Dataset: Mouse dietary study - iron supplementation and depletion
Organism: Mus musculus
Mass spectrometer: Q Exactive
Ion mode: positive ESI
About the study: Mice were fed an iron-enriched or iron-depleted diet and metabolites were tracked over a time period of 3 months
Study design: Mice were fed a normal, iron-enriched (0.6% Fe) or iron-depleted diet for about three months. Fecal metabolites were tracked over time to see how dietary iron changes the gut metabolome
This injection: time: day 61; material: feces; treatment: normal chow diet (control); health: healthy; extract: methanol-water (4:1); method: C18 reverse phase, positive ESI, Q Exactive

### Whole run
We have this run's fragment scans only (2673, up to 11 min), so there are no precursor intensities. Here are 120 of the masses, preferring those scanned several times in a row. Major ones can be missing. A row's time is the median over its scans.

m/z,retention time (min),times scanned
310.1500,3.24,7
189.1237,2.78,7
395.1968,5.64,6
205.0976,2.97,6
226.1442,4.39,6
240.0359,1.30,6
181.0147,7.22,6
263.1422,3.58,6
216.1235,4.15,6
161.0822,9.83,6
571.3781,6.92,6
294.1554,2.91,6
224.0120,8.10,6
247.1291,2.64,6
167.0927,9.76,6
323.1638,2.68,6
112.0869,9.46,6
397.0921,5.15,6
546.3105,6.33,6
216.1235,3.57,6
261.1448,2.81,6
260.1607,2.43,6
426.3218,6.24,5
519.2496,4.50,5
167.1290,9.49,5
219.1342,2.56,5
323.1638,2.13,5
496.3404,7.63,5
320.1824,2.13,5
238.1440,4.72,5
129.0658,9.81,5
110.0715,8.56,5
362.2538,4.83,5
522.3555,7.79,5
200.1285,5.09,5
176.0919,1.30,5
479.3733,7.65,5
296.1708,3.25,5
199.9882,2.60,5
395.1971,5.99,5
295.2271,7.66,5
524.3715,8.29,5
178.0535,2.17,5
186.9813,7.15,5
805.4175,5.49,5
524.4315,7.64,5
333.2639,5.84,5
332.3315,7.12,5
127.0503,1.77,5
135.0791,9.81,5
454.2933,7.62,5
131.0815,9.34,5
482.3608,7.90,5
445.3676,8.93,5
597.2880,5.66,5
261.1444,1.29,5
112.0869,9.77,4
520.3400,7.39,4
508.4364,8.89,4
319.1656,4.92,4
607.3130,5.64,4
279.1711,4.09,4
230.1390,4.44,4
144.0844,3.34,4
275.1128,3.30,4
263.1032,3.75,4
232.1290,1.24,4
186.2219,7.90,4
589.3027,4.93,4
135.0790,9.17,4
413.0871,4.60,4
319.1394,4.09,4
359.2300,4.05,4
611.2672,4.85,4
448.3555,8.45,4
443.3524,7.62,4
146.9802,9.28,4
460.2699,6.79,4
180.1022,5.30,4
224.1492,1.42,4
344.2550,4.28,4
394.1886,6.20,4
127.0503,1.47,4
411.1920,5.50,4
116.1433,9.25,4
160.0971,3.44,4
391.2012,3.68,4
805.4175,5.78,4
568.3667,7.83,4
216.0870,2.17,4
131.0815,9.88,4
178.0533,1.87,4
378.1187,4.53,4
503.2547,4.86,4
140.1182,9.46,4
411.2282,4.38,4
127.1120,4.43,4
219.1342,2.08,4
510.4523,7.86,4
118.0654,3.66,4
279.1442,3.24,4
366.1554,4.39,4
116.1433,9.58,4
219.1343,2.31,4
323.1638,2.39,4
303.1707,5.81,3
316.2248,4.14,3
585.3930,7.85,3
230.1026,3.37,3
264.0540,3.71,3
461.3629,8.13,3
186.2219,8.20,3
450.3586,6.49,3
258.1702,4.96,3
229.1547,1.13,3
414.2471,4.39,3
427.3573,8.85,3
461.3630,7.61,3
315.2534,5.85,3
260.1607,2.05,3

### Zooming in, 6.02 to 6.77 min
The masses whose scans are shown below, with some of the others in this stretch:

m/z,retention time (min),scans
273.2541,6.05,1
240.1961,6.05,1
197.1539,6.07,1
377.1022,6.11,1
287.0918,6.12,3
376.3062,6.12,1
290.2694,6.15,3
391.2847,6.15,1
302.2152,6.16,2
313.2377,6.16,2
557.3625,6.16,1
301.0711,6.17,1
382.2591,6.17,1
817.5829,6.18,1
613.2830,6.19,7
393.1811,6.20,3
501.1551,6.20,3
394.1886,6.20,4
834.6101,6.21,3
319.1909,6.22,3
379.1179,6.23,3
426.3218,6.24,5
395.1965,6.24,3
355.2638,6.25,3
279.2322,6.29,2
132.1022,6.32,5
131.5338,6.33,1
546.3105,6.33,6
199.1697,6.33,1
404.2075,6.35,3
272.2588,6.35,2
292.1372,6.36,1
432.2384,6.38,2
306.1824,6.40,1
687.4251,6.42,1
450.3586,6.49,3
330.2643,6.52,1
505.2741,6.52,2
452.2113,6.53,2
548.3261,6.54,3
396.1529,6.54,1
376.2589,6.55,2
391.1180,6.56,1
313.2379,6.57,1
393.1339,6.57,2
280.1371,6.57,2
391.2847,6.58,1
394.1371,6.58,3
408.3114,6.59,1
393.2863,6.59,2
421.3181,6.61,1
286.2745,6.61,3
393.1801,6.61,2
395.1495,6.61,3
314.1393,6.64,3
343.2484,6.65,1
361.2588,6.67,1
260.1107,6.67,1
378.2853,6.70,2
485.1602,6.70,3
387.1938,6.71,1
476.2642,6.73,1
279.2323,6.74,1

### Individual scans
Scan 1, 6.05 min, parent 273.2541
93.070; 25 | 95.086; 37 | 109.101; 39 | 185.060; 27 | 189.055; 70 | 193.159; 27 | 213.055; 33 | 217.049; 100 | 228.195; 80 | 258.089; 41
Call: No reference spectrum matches. No formula scored well. Neutral losses: C2H7N to 228.195. Small ions: 109.101 C8H13+, 95.086 C7H11+.

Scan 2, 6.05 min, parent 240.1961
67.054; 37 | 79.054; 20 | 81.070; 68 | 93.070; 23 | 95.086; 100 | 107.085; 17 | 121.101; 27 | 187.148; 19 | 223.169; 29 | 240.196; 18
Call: Composition C14H26NO2+; not identified further. Confidence 0.99.
Peak formulas, by exact mass:
240.196 C14H26NO2+ (precursor)
223.169 C14H23O2+
187.148 C14H19+
121.101 C9H13+
107.085 C8H11+
95.086 C7H11+
93.070 C7H9+
81.070 C6H9+
79.054 C6H7+
67.054 C5H7+

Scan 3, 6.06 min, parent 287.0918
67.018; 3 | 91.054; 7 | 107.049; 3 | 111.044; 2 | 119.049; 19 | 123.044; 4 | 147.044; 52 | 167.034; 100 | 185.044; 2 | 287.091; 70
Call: Putatively Sakuranetin (C16H14O5, [M+H]+): COc1cc(O)c2c(c1)OC(c1ccc(O)cc1)CC2=O. (Flavonoids).
Peak formulas, by exact mass:
287.091 C16H15O5+ (precursor)
167.034 C8H7O4+
147.044 C9H7O2+
123.044 C7H7O2+
119.049 C8H7O+
111.044 C6H7O2+
107.049 C7H7O+
91.054 C7H7+ benzyl/tropylium
67.018 C4H3O+

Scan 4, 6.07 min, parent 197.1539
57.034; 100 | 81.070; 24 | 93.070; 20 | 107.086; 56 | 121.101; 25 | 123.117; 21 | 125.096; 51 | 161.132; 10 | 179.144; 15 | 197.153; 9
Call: Composition C12H21O2+; not identified further. Confidence 0.99.
Peak formulas, by exact mass:
197.153 C12H21O2+ (precursor)
179.144 C12H19O+
161.132 C12H17+
125.096 C8H13O+
123.117 C9H15+
121.101 C9H13+
107.086 C8H11+
93.070 C7H9+
81.070 C6H9+
57.034 C3H5O+

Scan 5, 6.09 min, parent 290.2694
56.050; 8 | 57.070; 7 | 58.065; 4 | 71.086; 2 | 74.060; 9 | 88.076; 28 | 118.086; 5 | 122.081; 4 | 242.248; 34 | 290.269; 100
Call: Composition C16H36NO3+; not identified further. Confidence 0.99. Class: Organonitrogen compounds.
Peak formulas, by exact mass:
290.269 C16H36NO3+ (precursor)
242.248 C15H32NO+
122.081 C4H12NO3+
118.086 C5H12NO2+
88.076 C4H10NO+
74.060 C3H8NO+
71.086 C5H11+
58.065 C3H8N+
57.070 C4H9+
56.050 C3H6N+

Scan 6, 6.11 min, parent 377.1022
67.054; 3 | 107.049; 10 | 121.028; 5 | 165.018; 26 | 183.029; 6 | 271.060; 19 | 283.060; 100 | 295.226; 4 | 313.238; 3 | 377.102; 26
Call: Ion C22H17O6+, likely [M+H]+ of C22H16O6; structure open. Confidence 0.98. Class: Diarylheptanoids.
Peak formulas, by exact mass:
377.102 C22H17O6+ (precursor)
283.060 C16H11O5+
271.060 C15H11O5+
183.029 C8H7O5+
165.018 C8H5O4+
121.028 C7H5O2+
107.049 C7H7O+

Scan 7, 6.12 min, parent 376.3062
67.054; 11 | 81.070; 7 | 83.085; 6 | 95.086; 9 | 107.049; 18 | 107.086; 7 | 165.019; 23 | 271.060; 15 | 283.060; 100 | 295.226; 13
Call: Tentative composition C20H42NO5+. This spectrum alone may not be enough to confirm it. Some main peaks are unassigned, so the spectrum may be mixed.

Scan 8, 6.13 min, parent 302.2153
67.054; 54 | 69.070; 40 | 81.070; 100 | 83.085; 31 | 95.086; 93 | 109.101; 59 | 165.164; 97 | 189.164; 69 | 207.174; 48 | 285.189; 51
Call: Tentative composition C16H32NO2S+. Confidence 0.81.
Peak formulas, by exact mass:
285.189 C16H29O2S+
207.174 C14H23O+
189.164 C14H21+
165.164 C12H21+
109.101 C8H13+
95.086 C7H11+
83.085 C6H11+
81.070 C6H9+
69.070 C5H9+
67.054 C5H7+

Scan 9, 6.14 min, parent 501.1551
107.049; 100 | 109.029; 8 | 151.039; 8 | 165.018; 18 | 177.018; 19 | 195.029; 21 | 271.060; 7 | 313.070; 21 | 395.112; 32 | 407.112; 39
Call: Ion C29H25O8+, likely [M+H]+ of C29H24O8; structure open. Confidence 0.94. Class: Diarylheptanoids.
Chance of each structure for C29H24O8 [M+H]+:
gericudranin D, O=C1c2c(O)c(Cc3ccc(O)cc3)c(O)c(Cc3ccc(O)cc3)c2OC(c2ccc(O)cc2)C1O 0.13
other 0.87
Peak formulas, by exact mass:
407.112 C23H19O7+
395.112 C22H19O7+
313.070 C17H13O6+
271.060 C15H11O5+
195.029 C9H7O5+
177.018 C9H5O4+
165.018 C8H5O4+
151.039 C8H7O3+
109.029 C6H5O2+
107.049 C7H7O+

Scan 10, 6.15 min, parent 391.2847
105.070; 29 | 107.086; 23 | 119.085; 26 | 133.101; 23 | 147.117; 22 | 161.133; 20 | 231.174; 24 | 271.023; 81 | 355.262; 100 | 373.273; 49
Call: Tentatively cholic acid, CC(CCC(=O)O)C1CCC2C3C(O)CC4CC(O)CCC4(C)C3CC(O)C12C or a related isomer (C24H40O5, [M+H-H2O]+). Confidence 0.66. Class: Steroids and steroid derivatives.
Chance of each structure:
cholic acid, CC(CCC(=O)O)C1CCC2C3C(O)CC4CC(O)CCC4(C)C3CC(O)C12C as [M+H-H2O]+ 0.18
3beta-Hydroxy-11-oxo-5beta-cholan-24-oic Acid, CC(CCC(=O)O)C1CCC2C3CCC4CC(O)CCC4(C)C3C(=O)CC12C as [M+H]+ 0.06
3alpha,12alpha,15alpha-Trihydroxy-5beta-cholan-24-oic Acid, CC(CCC(=O)O)C1CC(O)C2C3CCC4CC(O)CCC4(C)C3CC(O)C12C as [M+H-H2O]+ 0.04
6a,12a-Dihydroxylithocholic acid, CC(CCC(=O)O)C1CCC2C3CC(O)C4CC(O)CCC4(C)C3CC(O)C12C as [M+H-H2O]+ 0.03
other 0.69
Peak formulas, by exact mass:
373.273 C24H37O3+
355.262 C24H35O2+
231.174 C16H23O+
161.133 C12H17+
147.117 C11H15+
133.101 C10H13+
119.085 C9H11+
107.086 C8H11+
105.070 C8H9+

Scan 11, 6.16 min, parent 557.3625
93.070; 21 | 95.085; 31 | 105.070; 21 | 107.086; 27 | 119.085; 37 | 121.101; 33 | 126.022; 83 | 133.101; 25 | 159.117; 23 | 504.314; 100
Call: Ion C29H53N2O6S+, likely [M+NH4]+ of C29H49NO6S; structure open. Confidence 0.94. Class: Steroids and steroid derivatives.
Peak formulas, by exact mass:
504.314 C29H46NO4S+
159.117 C12H15+
133.101 C10H13+
126.022 C2H8NO3S+
121.101 C9H13+
119.085 C9H11+
107.086 C8H11+
105.070 C8H9+
95.085 C7H11+
93.070 C7H9+

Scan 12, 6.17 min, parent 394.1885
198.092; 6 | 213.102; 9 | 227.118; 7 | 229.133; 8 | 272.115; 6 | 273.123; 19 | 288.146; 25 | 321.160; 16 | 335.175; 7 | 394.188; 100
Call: Likely metal adduct ion. Confidence 0.58.

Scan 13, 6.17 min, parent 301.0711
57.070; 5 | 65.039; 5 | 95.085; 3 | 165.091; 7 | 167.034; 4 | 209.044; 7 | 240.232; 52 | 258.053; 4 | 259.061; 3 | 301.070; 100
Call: Composition C16H13O6+; not identified further.

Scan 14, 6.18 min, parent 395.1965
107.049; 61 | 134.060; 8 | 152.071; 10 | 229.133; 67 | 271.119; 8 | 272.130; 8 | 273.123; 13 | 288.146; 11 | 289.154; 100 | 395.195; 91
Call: Ion C23H27N2O4+, likely [M+H]+ of C23H26N2O4; structure open. Confidence 0.91.
Peak formulas, by exact mass:
395.195 C23H27N2O4+ (precursor)
289.154 C16H21N2O3+
288.146 C16H20N2O3+•
273.123 C15H17N2O3+
229.133 C14H17N2O+
152.071 C8H10NO2+
134.060 C8H8NO+
107.049 C7H7O+

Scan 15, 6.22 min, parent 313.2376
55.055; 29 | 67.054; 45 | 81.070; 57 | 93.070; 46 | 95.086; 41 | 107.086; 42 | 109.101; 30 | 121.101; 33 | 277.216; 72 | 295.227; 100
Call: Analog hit: FA 18:2;O3 | [M+H-H2O]+ | delta +2.0157 | +H2. Ion formula C18H33O4+. Reads as two more hydrogens (a reduced form). Treat the relationship as a lead only.
Peak formulas, by exact mass:
295.227 C18H31O3+
277.216 C18H29O2+
121.101 C9H13+
109.101 C8H13+
107.086 C8H11+
95.086 C7H11+
93.070 C7H9+
81.070 C6H9+
67.054 C5H7+
55.055 C4H7+

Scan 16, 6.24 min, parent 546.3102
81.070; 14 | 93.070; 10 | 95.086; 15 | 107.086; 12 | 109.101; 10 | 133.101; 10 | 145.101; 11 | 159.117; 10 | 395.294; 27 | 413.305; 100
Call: Ion C27H48NO8S+, likely [M+NH4]+ of C27H44O8S; structure open.

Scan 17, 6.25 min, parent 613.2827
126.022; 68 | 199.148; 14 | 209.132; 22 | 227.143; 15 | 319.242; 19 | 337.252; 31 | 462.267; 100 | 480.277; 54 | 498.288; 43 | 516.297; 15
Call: Composition C26H49N2O10S2+; not identified further. Confidence 0.97. Class: Steroids and steroid derivatives.
Peak formulas, by exact mass:
516.297 C26H46NO7S+
227.143 C16H19O+
199.148 C15H19+
126.022 C2H8NO3S+

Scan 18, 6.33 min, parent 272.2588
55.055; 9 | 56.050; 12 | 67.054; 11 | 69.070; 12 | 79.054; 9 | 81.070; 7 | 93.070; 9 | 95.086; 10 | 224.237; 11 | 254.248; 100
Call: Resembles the [M+H]+ spectrum of 1-(hydroxyamino)pentadecan-2-ol (CCCCCCCCCCCCCC(O)CNO, m/z 260.2584); the precursor differs by +C. Formula C16H33NO2, [M+H]+. The scaffold is a hypothesis.
Peak formulas, by exact mass:
254.248 C16H32NO+
224.237 C15H30N+
95.086 C7H11+
93.070 C7H9+
81.070 C6H9+
79.054 C6H7+
69.070 C5H9+
67.054 C5H7+
56.050 C3H6N+
55.055 C4H7+

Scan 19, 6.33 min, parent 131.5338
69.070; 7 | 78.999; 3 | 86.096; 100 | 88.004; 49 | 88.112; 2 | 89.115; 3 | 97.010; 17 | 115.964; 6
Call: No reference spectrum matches. No formula scored well.

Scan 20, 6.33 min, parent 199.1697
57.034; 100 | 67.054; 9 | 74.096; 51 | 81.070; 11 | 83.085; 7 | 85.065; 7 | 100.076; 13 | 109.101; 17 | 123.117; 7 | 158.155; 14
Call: Ion C12H23O2+, likely [M+H]+ of C12H22O2; structure open. Confidence 0.78.
Peak formulas, by exact mass:
123.117 C9H15+
109.101 C8H13+
85.065 C5H9O+
83.085 C6H11+
81.070 C6H9+
67.054 C5H7+
57.034 C3H5O+

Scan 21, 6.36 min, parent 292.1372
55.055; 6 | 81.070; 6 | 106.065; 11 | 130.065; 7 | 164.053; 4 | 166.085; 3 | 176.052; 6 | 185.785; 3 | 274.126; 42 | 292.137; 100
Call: Ion C16H22NO2S+, likely [M+H]+ of C16H21NO2S; structure open. Confidence 0.80.
Peak formulas, by exact mass:
292.137 C16H22NO2S+ (precursor)
274.126 C16H20NOS+
176.052 C10H10NS+
164.053 C9H10NS+
130.065 C9H8N+
106.065 C7H8N+
81.070 C6H9+
55.055 C4H7+

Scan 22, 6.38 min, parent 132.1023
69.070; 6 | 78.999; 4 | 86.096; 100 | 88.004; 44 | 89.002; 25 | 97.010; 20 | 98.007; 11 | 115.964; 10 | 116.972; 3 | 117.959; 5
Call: Ion C6H14NO2+, likely [M+H]+ of C6H13NO2; structure open. Some main peaks are unassigned, so the spectrum may be mixed.

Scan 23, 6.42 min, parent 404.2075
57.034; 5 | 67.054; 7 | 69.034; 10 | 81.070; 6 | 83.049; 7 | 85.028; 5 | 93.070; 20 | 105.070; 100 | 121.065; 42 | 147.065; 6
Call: Ion C22H30NO6+, likely [M+NH4]+ of C22H26O6; structure open. Confidence 0.95.
Chance of each structure for C22H26O6 [M+NH4]+:
Cc1ccc(C2OC3COC(c4ccc(C)cc4)OC3C(C(O)CO)O2)cc1 0.47
Cc1ccc(C2OCC(C(O)C(O)C3COC(c4ccc(C)cc4)O3)O2)cc1 0.09
Cc1ccccc1C1OC2COC(c3ccccc3C)OC2C(C(O)CO)O1 0.04
Cc1ccc(C2OCC(C3OC(c4ccc(C)cc4)OC3C(O)CO)O2)cc1 0.03
other 0.37
Peak formulas, by exact mass:
147.065 C6H11O4+
121.065 C8H9O+
105.070 C8H9+
93.070 C7H9+
85.028 C4H5O2+
83.049 C5H7O+
81.070 C6H9+
69.034 C4H5O+
67.054 C5H7+
57.034 C3H5O+

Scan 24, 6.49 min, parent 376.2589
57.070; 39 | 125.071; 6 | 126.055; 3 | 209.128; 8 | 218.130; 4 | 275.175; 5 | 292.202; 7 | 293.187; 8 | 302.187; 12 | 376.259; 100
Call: [M+H]+ of C21H33N3O3, probably CC(C)(C)C(=O)Nc1cc(NC(=O)C(C)(C)C)cc(NC(=O)C(C)(C)C)c1. Confidence 0.74. Class: Benzene and substituted derivatives.
Chance of each structure for C21H33N3O3 [M+H]+:
CC(C)(C)C(=O)Nc1cc(NC(=O)C(C)(C)C)cc(NC(=O)C(C)(C)C)c1 0.74
other 0.26
Peak formulas, by exact mass:
376.259 C21H34N3O3+ (precursor)
302.187 C17H24N3O2+
293.187 C16H25N2O3+
292.202 C16H26N3O2+ from *Nc1cc(NC(=O)C(C)(C)C)cc(NC(=O)C(C)(C)C)c1
275.175 C16H23N2O2+ from *c1cc(NC(=O)C(C)(C)C)cc(NC(=O)C(C)(C)C)c1
218.130 C12H16N3O+
209.128 C11H17N2O2+
126.055 C6H8NO2+
125.071 C6H9N2O+
57.070 C4H9+ from *C(C)(C)C

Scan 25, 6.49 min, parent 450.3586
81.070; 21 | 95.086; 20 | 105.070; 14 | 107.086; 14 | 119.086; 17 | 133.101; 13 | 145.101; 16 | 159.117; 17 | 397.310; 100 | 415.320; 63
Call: Composition C27H48NO4+; not identified further. Confidence 1.00. Class: Steroids and steroid derivatives.
Peak formulas, by exact mass:
415.320 C27H43O3+
397.310 C27H41O2+
159.117 C12H15+
145.101 C11H13+
133.101 C10H13+
119.086 C9H11+
107.086 C8H11+
105.070 C8H9+
95.086 C7H11+
81.070 C6H9+

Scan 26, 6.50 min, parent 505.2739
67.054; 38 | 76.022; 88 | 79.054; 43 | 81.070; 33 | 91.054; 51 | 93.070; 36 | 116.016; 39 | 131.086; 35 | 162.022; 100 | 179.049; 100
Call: Tentative composition C27H41N2O5S+. Confidence 0.64.
Peak formulas, by exact mass:
162.022 C5H8NO3S+
131.086 C10H11+
116.016 C4H6NOS+
93.070 C7H9+
91.054 C7H7+
81.070 C6H9+
79.054 C6H7+
76.022 C2H6NS+
67.054 C5H7+

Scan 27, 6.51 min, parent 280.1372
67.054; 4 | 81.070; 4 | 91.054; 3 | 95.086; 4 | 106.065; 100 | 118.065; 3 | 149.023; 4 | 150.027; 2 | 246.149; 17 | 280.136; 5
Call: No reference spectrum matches. Candidate ion formulas, none certain: C15H22NO2S+ 0.75. The first would be C15H21NO2S as [M+H]+. Assuming C15H22NO2S+: fragments: 246.149 C15H20NO2+, 106.065 C7H8N+. Neutral losses: H2S to 246.149.

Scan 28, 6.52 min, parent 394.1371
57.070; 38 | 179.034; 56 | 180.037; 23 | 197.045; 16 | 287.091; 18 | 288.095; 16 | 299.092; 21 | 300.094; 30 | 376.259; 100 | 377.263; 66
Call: Composition C23H21O6+; not identified further. What was isolated is the M+1 isotope of that ion.

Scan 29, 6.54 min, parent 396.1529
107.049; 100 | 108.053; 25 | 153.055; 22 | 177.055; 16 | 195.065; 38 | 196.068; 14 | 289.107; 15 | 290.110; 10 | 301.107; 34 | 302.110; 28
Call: [M+H]+ of C23H22O6; best candidate, uncertain: COc1cc(O)c(Cc2ccccc2O)c(O)c1C(=O)CCc1ccc(O)cc1. Confidence 0.52. Class: Diarylheptanoids. What was isolated is the M+1 isotope of that ion.

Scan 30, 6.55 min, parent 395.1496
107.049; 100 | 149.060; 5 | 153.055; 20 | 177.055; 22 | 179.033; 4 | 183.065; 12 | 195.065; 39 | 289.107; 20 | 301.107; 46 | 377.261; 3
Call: [M+H]+ of C23H22O6; best candidate, uncertain: COc1cc(O)c(Cc2ccccc2O)c(O)c1C(=O)CCc1ccc(O)cc1. Confidence 0.60. Class: Diarylheptanoids.
Chance of each structure for C23H22O6 [M+H]+:
COc1cc(O)c(Cc2ccccc2O)c(O)c1C(=O)CCc1ccc(O)cc1 0.60
other 0.40
Peak formulas, by exact mass:
301.107 C17H17O5+
289.107 C16H17O5+
195.065 C10H11O4+
183.065 C9H11O4+
177.055 C10H9O3+
153.055 C8H9O3+
149.060 C9H9O2+
107.049 C7H7O+

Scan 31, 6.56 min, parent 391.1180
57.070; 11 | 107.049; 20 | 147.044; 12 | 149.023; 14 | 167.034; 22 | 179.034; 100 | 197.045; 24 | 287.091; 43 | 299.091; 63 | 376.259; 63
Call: Tentative composition C23H19O6+. Confidence 0.53.
Peak formulas, by exact mass:
299.091 C17H15O5+
287.091 C16H15O5+
197.045 C9H9O5+
179.034 C9H7O4+
167.034 C8H7O4+
149.023 C8H5O3+
147.044 C9H7O2+
107.049 C7H7O+
57.070 C4H9+

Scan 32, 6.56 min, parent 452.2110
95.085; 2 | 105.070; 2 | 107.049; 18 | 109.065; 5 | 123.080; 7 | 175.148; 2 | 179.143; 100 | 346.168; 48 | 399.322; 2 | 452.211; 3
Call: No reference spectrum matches. Candidate ion formulas, none certain: C23H34NO6S+ 0.72. Assuming C23H34NO6S+: fragment formulas: 346.168 C16H28NO5S+, 179.143 C12H19O+, 123.080 C8H11O+, 109.065 C7H9O+, 107.049 C7H7O+.

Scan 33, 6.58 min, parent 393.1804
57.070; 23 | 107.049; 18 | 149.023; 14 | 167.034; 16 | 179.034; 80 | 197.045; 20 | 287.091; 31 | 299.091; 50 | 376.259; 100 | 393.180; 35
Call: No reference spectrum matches. No formula scored well. Small ions: 107.049 C7H7O+, 57.070 C4H9+.

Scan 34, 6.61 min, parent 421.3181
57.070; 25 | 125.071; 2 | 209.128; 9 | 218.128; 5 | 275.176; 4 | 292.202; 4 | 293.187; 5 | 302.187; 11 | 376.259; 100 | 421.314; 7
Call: Tentative composition C23H41N4O3+. Confidence 0.67.
Peak formulas, by exact mass:
421.314 C23H41N4O3+ (precursor)
376.259 C21H34N3O3+
302.187 C19H26O3+•
293.187 C16H25N2O3+
218.128 C12H16N3O+
209.128 C11H17N2O2+
57.070 C4H9+

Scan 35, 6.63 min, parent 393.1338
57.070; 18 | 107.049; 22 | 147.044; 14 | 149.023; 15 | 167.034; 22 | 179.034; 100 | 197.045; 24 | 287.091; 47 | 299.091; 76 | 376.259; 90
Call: Ion C23H21O6+, likely [M+H]+ of C23H20O6; structure open. Confidence 0.99. Class: Diarylheptanoids.
Chance of each structure for C23H20O6 [M+H]+:
COc1cc(O)c(Cc2ccccc2O)c(O)c1C(=O)C=Cc1ccc(O)cc1 0.16
Methylphelligrin B, COc1cc(O)c2c(c1Cc1ccccc1O)OC(c1ccc(O)cc1)CC2=O 0.12
methylphelligrin A, COc1cc2c(c(O)c1Cc1ccccc1O)C(=O)CC(c1ccc(O)cc1)O2 0.07
COc1cc(O)c(Cc2ccccc2O)c2c1C(=O)CC(c1ccc(O)cc1)O2 (in silico) 0.04
other 0.61
Peak formulas, by exact mass:
299.091 C17H15O5+
287.091 C16H15O5+
197.045 C9H9O5+
179.034 C9H7O4+
167.034 C8H7O4+
149.023 C8H5O3+
147.044 C9H7O2+
107.049 C7H7O+
57.070 C4H9+

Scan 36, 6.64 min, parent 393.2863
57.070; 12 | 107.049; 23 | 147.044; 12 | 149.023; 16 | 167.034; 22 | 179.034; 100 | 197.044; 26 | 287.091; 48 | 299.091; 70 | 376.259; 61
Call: Elutes with scan 24, and together they fit one molecule, C21H33N3O3, as [M+H]+ there and [M+NH4]+ here. The ion is then C21H37N4O3+.

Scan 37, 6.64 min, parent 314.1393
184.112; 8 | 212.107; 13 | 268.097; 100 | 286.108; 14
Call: [M+H]+ of C18H19NO4; best candidate, uncertain: Coumarin 314, CCOC(=O)c1cc2cc3c4c(c2oc1=O)CCCN4CCC3. Confidence 0.54. Class: Coumarins and derivatives.
Chance of each structure for C18H19NO4 [M+H]+:
Coumarin 314, CCOC(=O)c1cc2cc3c4c(c2oc1=O)CCCN4CCC3 0.54
other 0.46
Peak formulas, by exact mass:
286.108 C16H16NO4+
268.097 C16H14NO3+
212.107 C14H14NO+
184.112 C13H14N+

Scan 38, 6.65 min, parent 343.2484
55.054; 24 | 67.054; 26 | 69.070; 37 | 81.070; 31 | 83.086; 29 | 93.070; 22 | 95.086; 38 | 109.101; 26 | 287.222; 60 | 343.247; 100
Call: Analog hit: MG 16:1 | [M+H-H2O]+ | delta +31.9898 | +O2. That gives C19H35O5+. Most simply two more oxygens, position undetermined. The scaffold is a hypothesis.
Peak formulas, by exact mass:
343.247 C19H35O5+ (precursor)
109.101 C8H13+
95.086 C7H11+
93.070 C7H9+
83.086 C6H11+
81.070 C6H9+
69.070 C5H9+
67.054 C5H7+
55.054 C4H7+

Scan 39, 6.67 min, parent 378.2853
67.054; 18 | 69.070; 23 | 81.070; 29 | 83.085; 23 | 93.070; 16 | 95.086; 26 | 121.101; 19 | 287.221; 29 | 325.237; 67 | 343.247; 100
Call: Tentatively the lipid MG 16:1;O2 (C19H36O6, [M+NH4]+). Confidence 0.58.
Peak formulas, by exact mass:
343.247 C19H35O5+
325.237 C19H33O4+
287.221 C16H31O4+
121.101 C9H13+
95.086 C7H11+
93.070 C7H9+
83.085 C6H11+
81.070 C6H9+
69.070 C5H9+
67.054 C5H7+

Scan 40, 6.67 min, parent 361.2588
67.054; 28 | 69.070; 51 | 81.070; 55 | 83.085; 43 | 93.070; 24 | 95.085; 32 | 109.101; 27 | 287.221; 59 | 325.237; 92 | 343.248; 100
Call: Elutes with scan 39, and together they fit one molecule, C19H36O6, as [M+NH4]+ there and [M+H]+ here. Tentatively the lipid MG 16:1;O2 (C19H36O6, [M+H]+). Confidence 0.59.
Peak formulas, by exact mass:
343.248 C19H35O5+
325.237 C19H33O4+
287.221 C16H31O4+
109.101 C8H13+
95.085 C7H11+
93.070 C7H9+
83.085 C6H11+
81.070 C6H9+
69.070 C5H9+
67.054 C5H7+

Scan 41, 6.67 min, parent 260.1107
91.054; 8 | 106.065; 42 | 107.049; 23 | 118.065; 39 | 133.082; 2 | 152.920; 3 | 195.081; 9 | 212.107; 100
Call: Ion C15H18NOS+, likely [M+H]+ of C15H17NOS; structure open. Confidence 0.99.
Chance of each structure for C15H17NOS [M+H]+:
CSCc1ccccc1NCc1ccccc1O (in silico) 0.20
other 0.80
Peak formulas, by exact mass:
212.107 C14H14NO+
195.081 C14H11O+
118.065 C8H8N+
107.049 C7H7O+
106.065 C7H8N+
91.054 C7H7+

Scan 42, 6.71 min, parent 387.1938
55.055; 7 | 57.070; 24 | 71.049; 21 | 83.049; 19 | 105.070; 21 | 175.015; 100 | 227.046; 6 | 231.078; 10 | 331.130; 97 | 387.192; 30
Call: Tentative composition C21H27N2O5+.

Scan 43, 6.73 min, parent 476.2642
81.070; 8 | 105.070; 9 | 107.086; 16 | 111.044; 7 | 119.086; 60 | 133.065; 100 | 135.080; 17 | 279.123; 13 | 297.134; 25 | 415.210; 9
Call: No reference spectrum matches. Candidate ion formulas, none certain: C26H38NO7+ 0.79. Assuming C26H38NO7+: assigned product ions: 415.210 C24H31O6+, 297.134 C15H21O6+, 279.123 C15H19O5+, 135.080 C9H11O+, 133.065 C9H9O+, 119.086 C9H11+, 111.044 C6H7O2+, 107.086 C8H11+, 105.070 C8H9+, 81.070 C6H9+.

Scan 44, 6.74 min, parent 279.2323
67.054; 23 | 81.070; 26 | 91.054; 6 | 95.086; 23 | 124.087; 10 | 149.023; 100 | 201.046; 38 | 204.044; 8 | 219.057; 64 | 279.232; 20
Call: Composition C18H31O2+; not identified further.

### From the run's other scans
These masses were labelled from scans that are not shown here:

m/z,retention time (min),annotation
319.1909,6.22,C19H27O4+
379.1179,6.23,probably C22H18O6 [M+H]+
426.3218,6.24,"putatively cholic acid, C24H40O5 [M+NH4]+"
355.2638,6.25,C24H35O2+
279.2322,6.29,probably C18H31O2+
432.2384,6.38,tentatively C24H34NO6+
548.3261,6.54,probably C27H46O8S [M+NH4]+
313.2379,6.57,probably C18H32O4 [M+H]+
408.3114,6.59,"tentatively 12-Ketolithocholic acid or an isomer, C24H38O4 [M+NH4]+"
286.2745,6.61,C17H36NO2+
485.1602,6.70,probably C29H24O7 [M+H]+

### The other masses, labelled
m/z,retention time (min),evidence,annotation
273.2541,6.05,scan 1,no label
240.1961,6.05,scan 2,C14H26NO2+
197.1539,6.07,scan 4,C12H21O2+
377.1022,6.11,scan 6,probably C22H16O6 [M+H]+
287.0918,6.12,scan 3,"putatively Sakuranetin, C16H14O5 [M+H]+"
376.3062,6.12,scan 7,tentatively C20H42NO5+ (the spectrum may be mixed)
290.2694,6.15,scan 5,C16H36NO3+
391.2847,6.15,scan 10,"tentatively cholic acid or an isomer, C24H40O5 [M+H-H2O]+"
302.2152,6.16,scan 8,tentatively C16H32NO2S+
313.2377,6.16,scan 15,C18H33O4+
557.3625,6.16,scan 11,probably C29H49NO6S [M+NH4]+
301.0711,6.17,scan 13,probably C16H13O6+
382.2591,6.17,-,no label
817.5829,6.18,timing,probably [2M+H]+ of the molecule that gives 426.3218 (putatively cholic acid)
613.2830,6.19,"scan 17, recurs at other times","C26H49N2O10S2+ (perhaps background, or a peak's tail)"
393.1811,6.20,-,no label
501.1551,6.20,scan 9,probably C29H24O8 [M+H]+
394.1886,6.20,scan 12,probably a metal adduct ion
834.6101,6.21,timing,probably [2M+NH4]+ of the molecule that gives 426.3218 (putatively cholic acid)
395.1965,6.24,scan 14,probably C23H26N2O4 [M+H]+
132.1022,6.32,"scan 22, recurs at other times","probably C6H13NO2 [M+H]+ (the spectrum may be mixed) (perhaps background, or a peak's tail)"
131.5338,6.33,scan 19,no label
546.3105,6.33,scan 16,probably C27H44O8S [M+NH4]+
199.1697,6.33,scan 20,probably C12H22O2 [M+H]+
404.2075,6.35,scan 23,probably C22H26O6 [M+NH4]+
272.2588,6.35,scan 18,probably C16H33NO2 [M+H]+
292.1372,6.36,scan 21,probably C16H21NO2S [M+H]+
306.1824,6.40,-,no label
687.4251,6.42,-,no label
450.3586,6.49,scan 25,C27H48NO4+
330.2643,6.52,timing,probably [M+NH4]+ of the molecule that gives 313.2379 (C18H32O4)
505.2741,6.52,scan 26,tentatively C27H41N2O5S+
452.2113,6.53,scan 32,no label
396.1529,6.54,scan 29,perhaps an isotope peak of C23H23O6+
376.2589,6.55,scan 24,"likely CC(C)(C)C(=O)Nc1cc(NC(=O)C(C)(C)C)cc(NC(=O)C(C)(C)C)c1, C21H33N3O3 [M+H]+, usually a lab contaminant"
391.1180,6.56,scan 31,tentatively C23H19O6+
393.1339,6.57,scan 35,probably C23H20O6 [M+H]+
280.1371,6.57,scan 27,no label
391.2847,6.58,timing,probably [M+H]+ of the molecule that gives 408.3114 (tentatively 12-Ketolithocholic acid or an isomer)
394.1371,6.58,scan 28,perhaps an isotope peak of C23H21O6+
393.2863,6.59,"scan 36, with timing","probably [M+NH4]+ of the molecule that gives 376.2589 (C21H33N3O3), usually a lab contaminant"
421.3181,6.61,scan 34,tentatively C23H41N4O3+
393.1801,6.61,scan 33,no label
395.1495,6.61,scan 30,"tentatively COc1cc(O)c(Cc2ccccc2O)c(O)c1C(=O)CCc1ccc(O)cc1, C23H22O6 [M+H]+"
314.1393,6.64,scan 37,"tentatively Coumarin 314, C18H19NO4 [M+H]+, usually a lab contaminant"
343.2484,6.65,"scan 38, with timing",probably [M+H-H2O]+ of the molecule that gives 361.2588 (tentatively MG 16:1;O2)
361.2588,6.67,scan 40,"tentatively MG 16:1;O2, C19H36O6 [M+H]+"
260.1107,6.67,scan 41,probably C15H17NOS [M+H]+
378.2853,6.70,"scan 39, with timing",probably [M+NH4]+ of the molecule that gives 361.2588 (tentatively MG 16:1;O2)
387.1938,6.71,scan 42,tentatively C21H27N2O5+
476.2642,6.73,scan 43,no label
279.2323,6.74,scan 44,probably C18H31O2+

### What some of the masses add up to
- At 6.24 min, 3 masses probably come from one molecule, putatively cholic acid (C24H40O5): 426.3218 [M+NH4]+, 817.5829 [2M+H]+ and 834.6101 [2M+NH4]+.
- At 6.55 min, 2 masses probably come from one molecule, likely CC(C)(C)C(=O)Nc1cc(NC(=O)C(C)(C)C)cc(NC(=O)C(C)(C)C)c1 (C21H33N3O3), usually a lab contaminant: 376.2589 [M+H]+ and 393.2863 [M+NH4]+.
- At 6.57 min, 2 masses probably come from one molecule, C18H32O4: 313.2379 [M+H]+ and 330.2643 [M+NH4]+.
- At 6.59 min, 2 masses probably come from one molecule, tentatively 12-Ketolithocholic acid or an isomer (C24H38O4): 408.3114 [M+NH4]+ and 391.2847 [M+H]+.
- At 6.67 min, 3 masses probably come from one molecule, tentatively MG 16:1;O2 (C19H36O6): 361.2588 [M+H]+, 378.2853 [M+NH4]+ and 343.2484 [M+H-H2O]+.